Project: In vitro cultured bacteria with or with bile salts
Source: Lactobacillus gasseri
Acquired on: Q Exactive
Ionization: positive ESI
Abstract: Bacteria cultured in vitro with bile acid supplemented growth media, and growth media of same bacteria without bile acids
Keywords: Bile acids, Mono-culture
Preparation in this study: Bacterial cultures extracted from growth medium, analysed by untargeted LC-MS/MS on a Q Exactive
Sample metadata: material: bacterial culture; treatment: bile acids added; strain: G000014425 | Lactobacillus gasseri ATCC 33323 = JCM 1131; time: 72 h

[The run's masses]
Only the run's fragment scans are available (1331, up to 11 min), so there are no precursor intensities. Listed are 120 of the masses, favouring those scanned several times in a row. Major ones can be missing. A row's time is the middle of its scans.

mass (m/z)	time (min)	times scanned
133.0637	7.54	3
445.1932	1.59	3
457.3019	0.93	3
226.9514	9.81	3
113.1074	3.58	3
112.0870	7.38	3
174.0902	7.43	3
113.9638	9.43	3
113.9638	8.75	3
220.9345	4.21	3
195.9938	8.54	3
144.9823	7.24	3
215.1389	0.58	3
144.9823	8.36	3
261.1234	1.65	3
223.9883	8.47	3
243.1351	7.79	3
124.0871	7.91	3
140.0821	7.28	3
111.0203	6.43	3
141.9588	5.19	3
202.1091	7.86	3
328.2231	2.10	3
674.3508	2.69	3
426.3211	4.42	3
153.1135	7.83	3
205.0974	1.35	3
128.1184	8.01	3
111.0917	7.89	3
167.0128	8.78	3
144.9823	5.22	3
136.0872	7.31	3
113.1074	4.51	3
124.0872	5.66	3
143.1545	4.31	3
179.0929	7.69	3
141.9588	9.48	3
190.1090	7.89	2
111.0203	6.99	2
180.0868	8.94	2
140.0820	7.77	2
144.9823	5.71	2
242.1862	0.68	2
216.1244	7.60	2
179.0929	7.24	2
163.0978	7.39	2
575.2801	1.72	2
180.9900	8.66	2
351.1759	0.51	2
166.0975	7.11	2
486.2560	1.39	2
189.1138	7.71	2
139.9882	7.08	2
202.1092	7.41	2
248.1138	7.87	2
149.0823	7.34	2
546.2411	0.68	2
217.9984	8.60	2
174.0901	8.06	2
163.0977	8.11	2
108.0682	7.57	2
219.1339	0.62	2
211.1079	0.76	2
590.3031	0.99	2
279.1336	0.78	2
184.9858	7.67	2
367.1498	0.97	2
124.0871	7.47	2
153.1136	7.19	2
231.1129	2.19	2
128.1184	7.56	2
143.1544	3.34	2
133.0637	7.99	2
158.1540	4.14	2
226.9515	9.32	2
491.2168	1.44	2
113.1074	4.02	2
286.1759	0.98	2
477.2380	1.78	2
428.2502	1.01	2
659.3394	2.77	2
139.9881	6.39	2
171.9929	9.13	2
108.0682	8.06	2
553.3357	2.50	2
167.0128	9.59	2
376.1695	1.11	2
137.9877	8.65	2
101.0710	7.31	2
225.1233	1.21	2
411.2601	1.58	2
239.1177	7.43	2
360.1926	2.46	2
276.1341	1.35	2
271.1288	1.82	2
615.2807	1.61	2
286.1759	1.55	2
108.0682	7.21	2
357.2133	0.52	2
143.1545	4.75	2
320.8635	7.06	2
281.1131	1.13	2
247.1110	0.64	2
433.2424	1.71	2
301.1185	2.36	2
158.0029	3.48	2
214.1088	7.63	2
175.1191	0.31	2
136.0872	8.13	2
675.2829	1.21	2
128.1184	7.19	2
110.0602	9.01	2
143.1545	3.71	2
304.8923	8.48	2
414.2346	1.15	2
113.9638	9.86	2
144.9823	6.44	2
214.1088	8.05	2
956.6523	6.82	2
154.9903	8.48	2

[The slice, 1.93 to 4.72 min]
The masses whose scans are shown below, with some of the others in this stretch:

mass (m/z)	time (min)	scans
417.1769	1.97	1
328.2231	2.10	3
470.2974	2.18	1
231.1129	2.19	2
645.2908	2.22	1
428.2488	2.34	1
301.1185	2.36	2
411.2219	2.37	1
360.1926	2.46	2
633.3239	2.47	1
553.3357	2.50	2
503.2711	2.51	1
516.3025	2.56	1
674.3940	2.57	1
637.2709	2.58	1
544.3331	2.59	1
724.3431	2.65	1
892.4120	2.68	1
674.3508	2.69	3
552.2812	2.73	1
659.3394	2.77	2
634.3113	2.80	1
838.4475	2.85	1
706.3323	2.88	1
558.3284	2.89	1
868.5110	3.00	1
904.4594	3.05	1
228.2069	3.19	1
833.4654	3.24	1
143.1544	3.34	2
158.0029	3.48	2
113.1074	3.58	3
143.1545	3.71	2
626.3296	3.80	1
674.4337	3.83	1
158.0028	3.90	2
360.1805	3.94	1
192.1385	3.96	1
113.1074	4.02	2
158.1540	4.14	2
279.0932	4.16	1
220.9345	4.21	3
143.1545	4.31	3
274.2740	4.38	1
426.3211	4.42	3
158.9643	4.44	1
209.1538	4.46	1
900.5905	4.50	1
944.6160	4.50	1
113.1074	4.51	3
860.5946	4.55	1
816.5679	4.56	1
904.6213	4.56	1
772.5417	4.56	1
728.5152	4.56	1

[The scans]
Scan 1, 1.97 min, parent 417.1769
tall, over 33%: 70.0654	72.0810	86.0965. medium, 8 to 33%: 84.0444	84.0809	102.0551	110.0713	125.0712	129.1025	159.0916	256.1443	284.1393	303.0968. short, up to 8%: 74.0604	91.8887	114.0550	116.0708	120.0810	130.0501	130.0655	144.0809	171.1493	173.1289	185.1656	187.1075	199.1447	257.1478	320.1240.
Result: [M+H]+ of C20H24N4O6; a weak lead is O=C(O)CC(NC(=O)C(Cc1c[nH]c2ccccc12)NC(=O)C1CCCN1)C(=O)O or something close to it. Confidence 0.70.
Peak formulas, by exact mass: 320.1240 C15H18N3O5+ loss of C5H7NO; 303.0968 C15H15N2O5+; 284.1393 C16H18N3O2+; 256.1443 C15H18N3O+; 199.1447 C10H19N2O2+; 187.1075 C8H15N2O3+; 173.1289 C8H17N2O2+; 171.1493 C9H19N2O+; 159.0916 C10H11N2+; 144.0809 C10H10N+; 130.0501 C5H8NO3+; 129.1025 C6H13N2O+; 125.0712 C6H9N2O+; 110.0713 C5H8N3+; 102.0551 C4H8NO2+; 86.0965 C5H12N+; 84.0809 C5H10N+; 84.0444 C4H6NO+; 72.0810 C4H10N+; 70.0654 C4H8N+

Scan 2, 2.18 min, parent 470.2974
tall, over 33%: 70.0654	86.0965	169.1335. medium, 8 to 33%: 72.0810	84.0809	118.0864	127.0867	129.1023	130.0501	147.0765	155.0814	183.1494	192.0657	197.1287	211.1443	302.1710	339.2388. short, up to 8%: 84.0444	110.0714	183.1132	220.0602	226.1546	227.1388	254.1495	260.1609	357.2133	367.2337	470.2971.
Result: Likely formula C22H39N5O6 ([M+H]+, ion C22H40N5O6+). A better scan would help confirm this. Confidence 0.93.
Peak formulas, by exact mass: 470.2971 C22H40N5O6+ (precursor); 367.2337 C18H31N4O4+; 357.2133 C16H29N4O5+; 339.2388 C17H31N4O3+; 302.1710 C13H24N3O5+; 260.1609 C11H22N3O4+; 254.1495 C12H20N3O3+; 227.1388 C11H19N2O3+; 226.1546 C11H20N3O2+; 220.0602 C11H10NO4+; 211.1443 C11H19N2O2+; 197.1287 C10H17N2O2+; 192.0657 C10H10NO3+; 183.1494 C10H19N2O+; 169.1335 C9H17N2O+; 155.0814 C7H11N2O2+; 147.0765 C5H11N2O3+; 130.0501 C5H8NO3+; 129.1023 C6H13N2O+; 127.0867 C6H11N2O+; 118.0864 C5H12NO2+; 110.0714 C5H8N3+; 86.0965 C5H12N+; 84.0809 C5H10N+; 84.0444 C4H6NO+; 72.0810 C4H10N+; 70.0654 C4H8N+

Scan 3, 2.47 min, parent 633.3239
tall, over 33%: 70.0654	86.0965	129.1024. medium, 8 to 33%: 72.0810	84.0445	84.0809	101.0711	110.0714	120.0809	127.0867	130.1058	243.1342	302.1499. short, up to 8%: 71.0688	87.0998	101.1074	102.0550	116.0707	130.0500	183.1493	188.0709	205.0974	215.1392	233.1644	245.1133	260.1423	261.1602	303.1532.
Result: Low-mass fragments fit 129.1024 C6H13N2O+, 127.0867 C6H11N2O+, 120.0809 C8H10N+, 110.0714 C5H8N3+, 102.0550 C4H8NO2+, 101.0711 C4H9N2O+, 86.0965 C5H12N+, 84.0809 C5H10N+, 84.0445 C4H6NO+, 72.0810 C4H10N+, 70.0654 C4H8N+. Candidate ion formulas, none certain: C30H45N6O9+, score 0.13.

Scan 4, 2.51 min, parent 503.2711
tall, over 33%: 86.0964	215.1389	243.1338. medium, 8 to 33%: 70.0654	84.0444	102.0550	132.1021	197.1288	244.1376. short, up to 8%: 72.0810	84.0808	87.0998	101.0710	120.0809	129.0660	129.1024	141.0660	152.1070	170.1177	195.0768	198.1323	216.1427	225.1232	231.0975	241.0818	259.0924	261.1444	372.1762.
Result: [M+H]+ of C22H38N4O9; a weak lead is CC(C)CC(N)C(=O)NC(CCC(=O)O)C(=O)NC(CCC(=O)O)C(=O)NC(CC(C)C)C(=O)O or something close to it. Confidence 0.52.
Structure candidates for C22H38N4O9 [M+H]+, most likely first: 0.34 CC(C)CC(N)C(=O)NC(CCC(=O)O)C(=O)NC(CCC(=O)O)C(=O)NC(CC(C)C)C(=O)O; 0.66 other
Peak formulas, by exact mass: 372.1762 C16H26N3O7+; 261.1444 C11H21N2O5+; 243.1338 C11H19N2O4+; 241.0818 C10H13N2O5+; 215.1389 C10H19N2O3+; 197.1288 C10H17N2O2+; 132.1021 C6H14NO2+; 120.0809 C8H10N+; 102.0550 C4H8NO2+; 101.0710 C4H9N2O+; 86.0964 C5H12N+; 84.0444 C4H6NO+; 70.0654 C4H8N+

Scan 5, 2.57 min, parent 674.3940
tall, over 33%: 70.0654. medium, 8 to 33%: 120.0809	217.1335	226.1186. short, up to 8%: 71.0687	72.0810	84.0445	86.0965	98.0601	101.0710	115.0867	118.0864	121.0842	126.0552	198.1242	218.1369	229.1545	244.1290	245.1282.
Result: Low-mass fragments fit 120.0809 C8H10N+, 70.0654 C4H8N+.

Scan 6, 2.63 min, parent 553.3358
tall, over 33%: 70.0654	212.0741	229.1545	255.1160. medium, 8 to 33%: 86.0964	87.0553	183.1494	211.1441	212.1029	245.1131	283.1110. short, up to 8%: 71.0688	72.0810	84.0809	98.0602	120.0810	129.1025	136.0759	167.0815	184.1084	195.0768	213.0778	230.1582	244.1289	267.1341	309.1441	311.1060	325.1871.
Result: Likely formula C26H44N6O7 ([M+H]+, ion C26H45N6O7+). Confidence 0.90.
Peak formulas, by exact mass: 325.1871 C15H25N4O4+; 309.1441 C15H21N2O5+; 245.1131 C10H17N2O5+; 229.1545 C11H21N2O3+; 212.1029 C9H14N3O3+; 211.1441 C11H19N2O2+; 195.0768 C9H11N2O3+; 184.1084 C8H14N3O2+; 183.1494 C10H19N2O+; 167.0815 C8H11N2O2+; 129.1025 C6H13N2O+; 120.0810 C8H10N+; 87.0553 C3H7N2O+; 86.0964 C5H12N+; 84.0809 C5H10N+; 72.0810 C4H10N+; 70.0654 C4H8N+

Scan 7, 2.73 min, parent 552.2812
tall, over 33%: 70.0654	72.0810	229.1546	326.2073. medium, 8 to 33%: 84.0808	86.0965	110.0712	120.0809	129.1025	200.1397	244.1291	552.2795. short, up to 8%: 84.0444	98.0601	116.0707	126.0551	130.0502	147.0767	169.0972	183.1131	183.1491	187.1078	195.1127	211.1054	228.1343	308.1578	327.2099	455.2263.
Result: Likely formula C27H39N5O6 ([M+Na]+, ion C27H39N5NaO6+). Another ion of the same compound would help confirm this. Confidence 0.83.
Peak formulas, by exact mass: 552.2795 C27H39N5NaO6+ (precursor); 455.2263 C22H32N4NaO5+ loss of C5H7NO; 326.2073 C16H28N3O4+; 244.1291 C10H18N3O4+; 229.1546 C11H21N2O3+; 228.1343 C10H18N3O3+; 211.1054 C8H16N2NaO3+; 200.1397 C9H18N3O2+; 195.1127 C10H15N2O2+; 187.1078 C8H15N2O3+; 183.1491 C10H19N2O+; 183.1131 C9H15N2O2+; 169.0972 C8H13N2O2+; 147.0767 C5H11N2O3+; 130.0502 C5H8NO3+; 129.1025 C6H13N2O+; 126.0551 C6H8NO2+; 120.0809 C8H10N+; 116.0707 C5H10NO2+; 110.0712 C5H8N3+; 98.0601 C5H8NO+; 86.0965 C5H12N+; 84.0808 C5H10N+; 84.0444 C4H6NO+; 72.0810 C4H10N+; 70.0654 C4H8N+

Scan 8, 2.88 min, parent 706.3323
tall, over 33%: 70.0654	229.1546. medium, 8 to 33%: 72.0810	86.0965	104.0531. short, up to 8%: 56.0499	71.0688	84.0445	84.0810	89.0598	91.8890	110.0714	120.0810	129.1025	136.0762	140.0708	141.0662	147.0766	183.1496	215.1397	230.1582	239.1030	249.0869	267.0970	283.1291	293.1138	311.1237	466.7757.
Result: Low-mass fragments fit 120.0810 C8H10N+, 110.0714 C5H8N3+, 86.0965 C5H12N+, 84.0810 C5H10N+, 84.0445 C4H6NO+, 72.0810 C4H10N+, 70.0654 C4H8N+, 56.0499 C3H6N+.

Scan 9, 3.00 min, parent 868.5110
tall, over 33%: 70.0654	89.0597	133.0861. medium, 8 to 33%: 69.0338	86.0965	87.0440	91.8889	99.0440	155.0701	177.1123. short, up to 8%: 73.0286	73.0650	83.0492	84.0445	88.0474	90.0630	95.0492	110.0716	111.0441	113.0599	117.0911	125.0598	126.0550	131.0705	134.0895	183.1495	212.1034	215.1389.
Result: Low-mass fragments fit 155.0701 C8H11O3+, 133.0861 C6H13O3+, 111.0441 C6H7O2+, 99.0440 C5H7O2+, 89.0597 C4H9O2+, 87.0440 C4H7O2+, 86.0965 C5H12N+, 83.0492 C5H7O+, 70.0654 C4H8N+, 69.0338 C4H5O+.

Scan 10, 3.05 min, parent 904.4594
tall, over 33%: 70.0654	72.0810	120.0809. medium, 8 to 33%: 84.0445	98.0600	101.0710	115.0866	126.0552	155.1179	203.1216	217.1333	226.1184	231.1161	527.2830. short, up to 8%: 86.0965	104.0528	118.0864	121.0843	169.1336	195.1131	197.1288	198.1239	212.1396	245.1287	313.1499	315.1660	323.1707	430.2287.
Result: Ion formula probably C42H66N9O11S+. Confidence 0.56.
Peak formulas, by exact mass: 226.1184 C10H16N3O3+; 217.1333 C13H17N2O+; 203.1216 C9H19N2OS+; 169.1336 C9H17N2O+; 155.1179 C8H15N2O+; 126.0552 C6H8NO2+; 120.0809 C8H10N+; 118.0864 C5H12NO2+; 115.0866 C5H11N2O+; 101.0710 C4H9N2O+; 98.0600 C5H8NO+; 86.0965 C5H12N+; 84.0445 C4H6NO+; 72.0810 C4H10N+; 70.0654 C4H8N+

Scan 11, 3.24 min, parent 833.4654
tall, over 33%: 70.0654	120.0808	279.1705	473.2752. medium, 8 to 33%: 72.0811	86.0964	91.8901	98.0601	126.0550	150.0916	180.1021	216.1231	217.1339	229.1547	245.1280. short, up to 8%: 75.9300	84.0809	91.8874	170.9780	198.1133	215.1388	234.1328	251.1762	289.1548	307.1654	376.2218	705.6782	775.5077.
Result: Low-mass fragments fit 150.0916 C9H12NO+, 126.0550 C6H8NO2+, 120.0808 C8H10N+, 98.0601 C5H8NO+, 86.0964 C5H12N+, 72.0811 C4H10N+, 70.0654 C4H8N+.

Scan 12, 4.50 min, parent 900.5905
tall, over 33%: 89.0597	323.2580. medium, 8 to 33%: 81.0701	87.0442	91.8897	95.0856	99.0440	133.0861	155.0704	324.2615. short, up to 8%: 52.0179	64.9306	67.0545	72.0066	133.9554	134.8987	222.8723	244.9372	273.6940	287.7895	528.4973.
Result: Low-mass fragments fit 155.0704 C8H11O3+, 133.0861 C6H13O3+, 99.0440 C5H7O2+, 95.0856 C7H11+, 89.0597 C4H9O2+, 87.0442 C4H7O2+, 81.0701 C6H9+, 67.0545 C5H7+, 52.0179 C3H2N+.

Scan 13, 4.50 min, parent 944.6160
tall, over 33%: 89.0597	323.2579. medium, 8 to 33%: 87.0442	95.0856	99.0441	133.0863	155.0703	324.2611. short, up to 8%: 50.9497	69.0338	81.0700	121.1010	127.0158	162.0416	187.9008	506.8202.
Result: Low-mass fragments fit 155.0703 C8H11O3+, 133.0863 C6H13O3+, 121.1010 C9H13+, 99.0441 C5H7O2+, 95.0856 C7H11+, 89.0597 C4H9O2+, 87.0442 C4H7O2+, 81.0700 C6H9+, 69.0338 C4H5O+.

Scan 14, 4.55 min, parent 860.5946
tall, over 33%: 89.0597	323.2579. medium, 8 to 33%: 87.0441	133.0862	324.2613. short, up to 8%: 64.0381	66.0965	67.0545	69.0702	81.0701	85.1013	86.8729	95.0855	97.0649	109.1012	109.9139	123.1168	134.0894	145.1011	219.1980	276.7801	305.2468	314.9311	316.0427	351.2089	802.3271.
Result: Ion formula probably C42H86NO16+. The call may need more than this one scan. Confidence 0.70.
Peak formulas, by exact mass: 323.2579 C20H35O3+; 305.2468 C20H33O2+; 133.0862 C6H13O3+; 95.0855 C7H11+; 89.0597 C4H9O2+; 87.0441 C4H7O2+; 81.0701 C6H9+

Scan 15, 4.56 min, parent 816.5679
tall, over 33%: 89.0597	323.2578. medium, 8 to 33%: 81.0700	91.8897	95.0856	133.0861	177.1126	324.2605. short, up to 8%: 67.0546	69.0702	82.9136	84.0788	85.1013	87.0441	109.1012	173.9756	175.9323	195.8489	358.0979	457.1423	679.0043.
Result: Low-mass fragments fit 133.0861 C6H13O3+, 95.0856 C7H11+, 89.0597 C4H9O2+, 87.0441 C4H7O2+, 85.1013 C6H13+, 81.0700 C6H9+, 69.0702 C5H9+, 67.0546 C5H7+.

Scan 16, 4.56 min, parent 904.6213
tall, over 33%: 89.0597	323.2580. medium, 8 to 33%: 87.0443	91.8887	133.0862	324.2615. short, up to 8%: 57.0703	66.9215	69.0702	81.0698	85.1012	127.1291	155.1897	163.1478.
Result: Low-mass fragments fit 163.1478 C12H19+, 133.0862 C6H13O3+, 89.0597 C4H9O2+, 87.0443 C4H7O2+, 85.1012 C6H13+, 81.0698 C6H9+, 69.0702 C5H9+, 57.0703 C4H9+.

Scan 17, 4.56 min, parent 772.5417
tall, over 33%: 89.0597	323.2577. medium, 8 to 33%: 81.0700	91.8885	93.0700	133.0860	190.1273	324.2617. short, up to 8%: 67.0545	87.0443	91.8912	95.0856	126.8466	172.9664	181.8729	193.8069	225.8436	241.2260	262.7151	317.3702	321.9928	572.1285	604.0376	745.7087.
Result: Ion formula probably C38H78NO14+. The call may need more than this one scan. Confidence 0.55.
Peak formulas, by exact mass: 323.2577 C20H35O3+; 133.0860 C6H13O3+; 95.0856 C7H11+; 93.0700 C7H9+; 89.0597 C4H9O2+; 87.0443 C4H7O2+; 81.0700 C6H9+; 67.0545 C5H7+

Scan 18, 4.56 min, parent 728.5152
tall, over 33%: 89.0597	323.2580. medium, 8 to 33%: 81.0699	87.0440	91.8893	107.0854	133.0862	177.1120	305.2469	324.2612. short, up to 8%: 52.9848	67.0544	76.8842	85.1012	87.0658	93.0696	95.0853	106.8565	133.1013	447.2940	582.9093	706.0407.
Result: Ion formula probably C36H74NO13+. Confidence 0.51.
Peak formulas, by exact mass: 323.2580 C20H35O3+; 305.2469 C20H33O2+; 177.1120 C8H17O4+; 133.1013 C10H13+; 133.0862 C6H13O3+; 107.0854 C8H11+; 95.0853 C7H11+; 93.0696 C7H9+; 89.0597 C4H9O2+; 87.0440 C4H7O2+; 85.1012 C6H13+; 81.0699 C6H9+; 67.0544 C5H7+

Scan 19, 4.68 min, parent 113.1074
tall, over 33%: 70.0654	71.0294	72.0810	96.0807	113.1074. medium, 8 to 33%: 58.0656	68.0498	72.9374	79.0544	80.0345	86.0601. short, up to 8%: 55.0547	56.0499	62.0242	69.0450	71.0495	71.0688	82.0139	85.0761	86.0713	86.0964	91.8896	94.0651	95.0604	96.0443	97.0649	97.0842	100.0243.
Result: The ion is C6H13N2+. Confidence 1.00.
Peak formulas, by exact mass: 113.1074 C6H13N2+ (precursor); 96.0807 C6H10N+ loss of NH3; 85.0761 C4H9N2+ loss of C2H4; 72.0810 C4H10N+ loss of C2H3N; 70.0654 C4H8N+ loss of C2H5N; 68.0498 C4H6N+ loss of C2H7N; 58.0656 C3H8N+ loss of C3H5N; 56.0499 C3H6N+ loss of C3H7N; 55.0547 C4H7+ loss of C2H6N2

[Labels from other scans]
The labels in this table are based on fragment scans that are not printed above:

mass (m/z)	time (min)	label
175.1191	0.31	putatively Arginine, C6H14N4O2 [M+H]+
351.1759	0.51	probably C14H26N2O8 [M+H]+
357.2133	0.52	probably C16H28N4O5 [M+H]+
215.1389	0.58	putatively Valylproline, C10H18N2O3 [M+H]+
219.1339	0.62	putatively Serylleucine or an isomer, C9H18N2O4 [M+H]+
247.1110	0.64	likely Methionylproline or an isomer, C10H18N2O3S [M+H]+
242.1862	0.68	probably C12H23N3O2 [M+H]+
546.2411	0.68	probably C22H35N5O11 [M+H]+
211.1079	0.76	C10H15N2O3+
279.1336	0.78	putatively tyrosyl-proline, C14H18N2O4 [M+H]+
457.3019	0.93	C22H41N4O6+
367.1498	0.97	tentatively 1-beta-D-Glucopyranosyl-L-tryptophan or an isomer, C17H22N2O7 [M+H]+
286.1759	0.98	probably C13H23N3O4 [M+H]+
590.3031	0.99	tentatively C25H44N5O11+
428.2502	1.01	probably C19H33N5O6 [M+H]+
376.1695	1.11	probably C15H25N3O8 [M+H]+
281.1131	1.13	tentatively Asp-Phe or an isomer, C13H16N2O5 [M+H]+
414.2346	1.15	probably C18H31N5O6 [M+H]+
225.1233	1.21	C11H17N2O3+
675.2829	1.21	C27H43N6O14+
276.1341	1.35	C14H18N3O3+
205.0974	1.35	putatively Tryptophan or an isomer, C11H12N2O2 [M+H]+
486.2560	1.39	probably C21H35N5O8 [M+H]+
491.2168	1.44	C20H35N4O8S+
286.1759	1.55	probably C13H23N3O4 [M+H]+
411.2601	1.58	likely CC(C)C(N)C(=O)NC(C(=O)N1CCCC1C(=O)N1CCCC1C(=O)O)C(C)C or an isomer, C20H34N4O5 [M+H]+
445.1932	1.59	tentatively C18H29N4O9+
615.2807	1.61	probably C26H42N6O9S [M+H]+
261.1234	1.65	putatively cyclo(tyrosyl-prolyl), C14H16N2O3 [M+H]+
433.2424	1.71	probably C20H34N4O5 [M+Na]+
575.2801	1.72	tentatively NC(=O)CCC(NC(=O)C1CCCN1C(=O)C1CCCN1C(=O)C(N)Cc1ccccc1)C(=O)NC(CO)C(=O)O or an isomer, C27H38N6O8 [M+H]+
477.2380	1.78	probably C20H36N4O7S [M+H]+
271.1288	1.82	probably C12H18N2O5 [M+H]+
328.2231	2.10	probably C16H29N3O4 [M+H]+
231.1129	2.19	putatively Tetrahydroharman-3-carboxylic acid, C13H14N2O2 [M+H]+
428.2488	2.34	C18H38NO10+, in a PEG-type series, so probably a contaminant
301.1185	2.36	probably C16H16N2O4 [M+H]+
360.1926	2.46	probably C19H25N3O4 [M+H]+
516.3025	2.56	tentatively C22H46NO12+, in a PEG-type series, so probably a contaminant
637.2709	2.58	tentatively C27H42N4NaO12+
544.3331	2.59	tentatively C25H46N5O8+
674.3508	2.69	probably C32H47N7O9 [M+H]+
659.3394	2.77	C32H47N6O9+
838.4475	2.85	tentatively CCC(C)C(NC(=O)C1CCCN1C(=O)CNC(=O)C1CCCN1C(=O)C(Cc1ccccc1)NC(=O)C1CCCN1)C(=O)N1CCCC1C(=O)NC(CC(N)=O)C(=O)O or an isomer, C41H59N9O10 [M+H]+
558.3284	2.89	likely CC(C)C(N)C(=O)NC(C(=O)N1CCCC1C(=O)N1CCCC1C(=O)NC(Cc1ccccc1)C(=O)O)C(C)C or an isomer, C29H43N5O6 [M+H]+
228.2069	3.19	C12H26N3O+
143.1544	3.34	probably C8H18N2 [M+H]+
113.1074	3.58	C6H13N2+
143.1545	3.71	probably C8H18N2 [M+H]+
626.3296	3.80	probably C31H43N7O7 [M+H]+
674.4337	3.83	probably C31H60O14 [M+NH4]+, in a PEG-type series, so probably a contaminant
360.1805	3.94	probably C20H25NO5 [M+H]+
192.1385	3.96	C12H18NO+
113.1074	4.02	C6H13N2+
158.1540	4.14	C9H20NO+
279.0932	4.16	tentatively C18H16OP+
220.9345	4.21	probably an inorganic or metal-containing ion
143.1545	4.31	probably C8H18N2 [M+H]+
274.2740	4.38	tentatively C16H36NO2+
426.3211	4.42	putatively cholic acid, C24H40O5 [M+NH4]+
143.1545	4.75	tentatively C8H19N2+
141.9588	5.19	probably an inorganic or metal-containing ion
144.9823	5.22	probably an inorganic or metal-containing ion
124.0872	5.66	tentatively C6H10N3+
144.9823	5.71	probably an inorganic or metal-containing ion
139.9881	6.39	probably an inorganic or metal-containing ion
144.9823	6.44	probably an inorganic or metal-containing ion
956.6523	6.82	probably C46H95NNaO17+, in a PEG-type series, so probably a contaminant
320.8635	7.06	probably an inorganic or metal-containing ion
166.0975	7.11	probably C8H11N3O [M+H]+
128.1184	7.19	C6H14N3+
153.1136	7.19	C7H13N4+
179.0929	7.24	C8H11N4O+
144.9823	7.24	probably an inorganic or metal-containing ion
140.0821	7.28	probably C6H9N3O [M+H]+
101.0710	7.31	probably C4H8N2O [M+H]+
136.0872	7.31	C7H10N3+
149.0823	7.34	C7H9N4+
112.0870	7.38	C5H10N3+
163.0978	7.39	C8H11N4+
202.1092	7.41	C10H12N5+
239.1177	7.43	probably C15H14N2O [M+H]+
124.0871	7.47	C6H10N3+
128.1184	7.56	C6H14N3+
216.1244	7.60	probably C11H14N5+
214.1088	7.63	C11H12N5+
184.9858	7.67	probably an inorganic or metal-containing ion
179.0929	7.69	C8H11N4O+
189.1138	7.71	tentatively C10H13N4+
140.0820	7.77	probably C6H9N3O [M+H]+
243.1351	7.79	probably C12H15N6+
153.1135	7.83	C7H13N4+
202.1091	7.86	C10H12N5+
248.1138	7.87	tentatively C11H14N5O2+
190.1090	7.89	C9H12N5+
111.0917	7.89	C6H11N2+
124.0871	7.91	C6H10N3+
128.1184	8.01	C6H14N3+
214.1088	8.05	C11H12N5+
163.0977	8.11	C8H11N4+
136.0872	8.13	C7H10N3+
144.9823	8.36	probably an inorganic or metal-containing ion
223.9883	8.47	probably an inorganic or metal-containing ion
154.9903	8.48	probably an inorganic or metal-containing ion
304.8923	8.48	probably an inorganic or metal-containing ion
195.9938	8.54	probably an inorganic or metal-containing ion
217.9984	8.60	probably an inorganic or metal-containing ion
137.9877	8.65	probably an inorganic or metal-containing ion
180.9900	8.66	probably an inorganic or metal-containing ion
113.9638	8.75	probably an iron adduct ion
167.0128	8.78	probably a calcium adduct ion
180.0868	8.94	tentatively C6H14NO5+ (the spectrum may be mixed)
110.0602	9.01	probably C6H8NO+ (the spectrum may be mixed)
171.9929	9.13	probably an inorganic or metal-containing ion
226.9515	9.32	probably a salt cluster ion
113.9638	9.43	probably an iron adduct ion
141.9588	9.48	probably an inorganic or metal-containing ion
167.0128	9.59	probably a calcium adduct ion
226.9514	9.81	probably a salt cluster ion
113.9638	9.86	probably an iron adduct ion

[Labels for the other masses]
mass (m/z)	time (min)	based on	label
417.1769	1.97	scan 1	tentatively O=C(O)CC(NC(=O)C(Cc1c[nH]c2ccccc12)NC(=O)C1CCCN1)C(=O)O or an isomer, C20H24N4O6 [M+H]+
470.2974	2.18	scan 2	probably C22H39N5O6 [M+H]+
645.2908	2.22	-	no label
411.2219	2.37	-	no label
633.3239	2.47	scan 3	no label
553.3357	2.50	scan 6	probably C26H44N6O7 [M+H]+
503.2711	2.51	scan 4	tentatively CC(C)CC(N)C(=O)NC(CCC(=O)O)C(=O)NC(CCC(=O)O)C(=O)NC(CC(C)C)C(=O)O or an isomer, C22H38N4O9 [M+H]+
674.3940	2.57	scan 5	no label
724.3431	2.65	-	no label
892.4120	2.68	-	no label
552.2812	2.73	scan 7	probably C27H39N5O6 [M+Na]+
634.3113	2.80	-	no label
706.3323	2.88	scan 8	no label
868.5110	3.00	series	probably an ethoxylated polymer, one of a series with steps of C2H4O
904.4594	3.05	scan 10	tentatively C42H66N9O11S+
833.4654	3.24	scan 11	no label
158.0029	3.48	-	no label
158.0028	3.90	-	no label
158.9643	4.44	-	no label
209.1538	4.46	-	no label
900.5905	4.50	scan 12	no label
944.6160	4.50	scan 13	no label
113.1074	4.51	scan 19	C6H13N2+
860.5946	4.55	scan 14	tentatively C42H86NO16+
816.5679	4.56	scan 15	no label
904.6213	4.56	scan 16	no label
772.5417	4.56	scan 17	tentatively C38H78NO14+
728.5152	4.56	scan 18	tentatively C36H74NO13+
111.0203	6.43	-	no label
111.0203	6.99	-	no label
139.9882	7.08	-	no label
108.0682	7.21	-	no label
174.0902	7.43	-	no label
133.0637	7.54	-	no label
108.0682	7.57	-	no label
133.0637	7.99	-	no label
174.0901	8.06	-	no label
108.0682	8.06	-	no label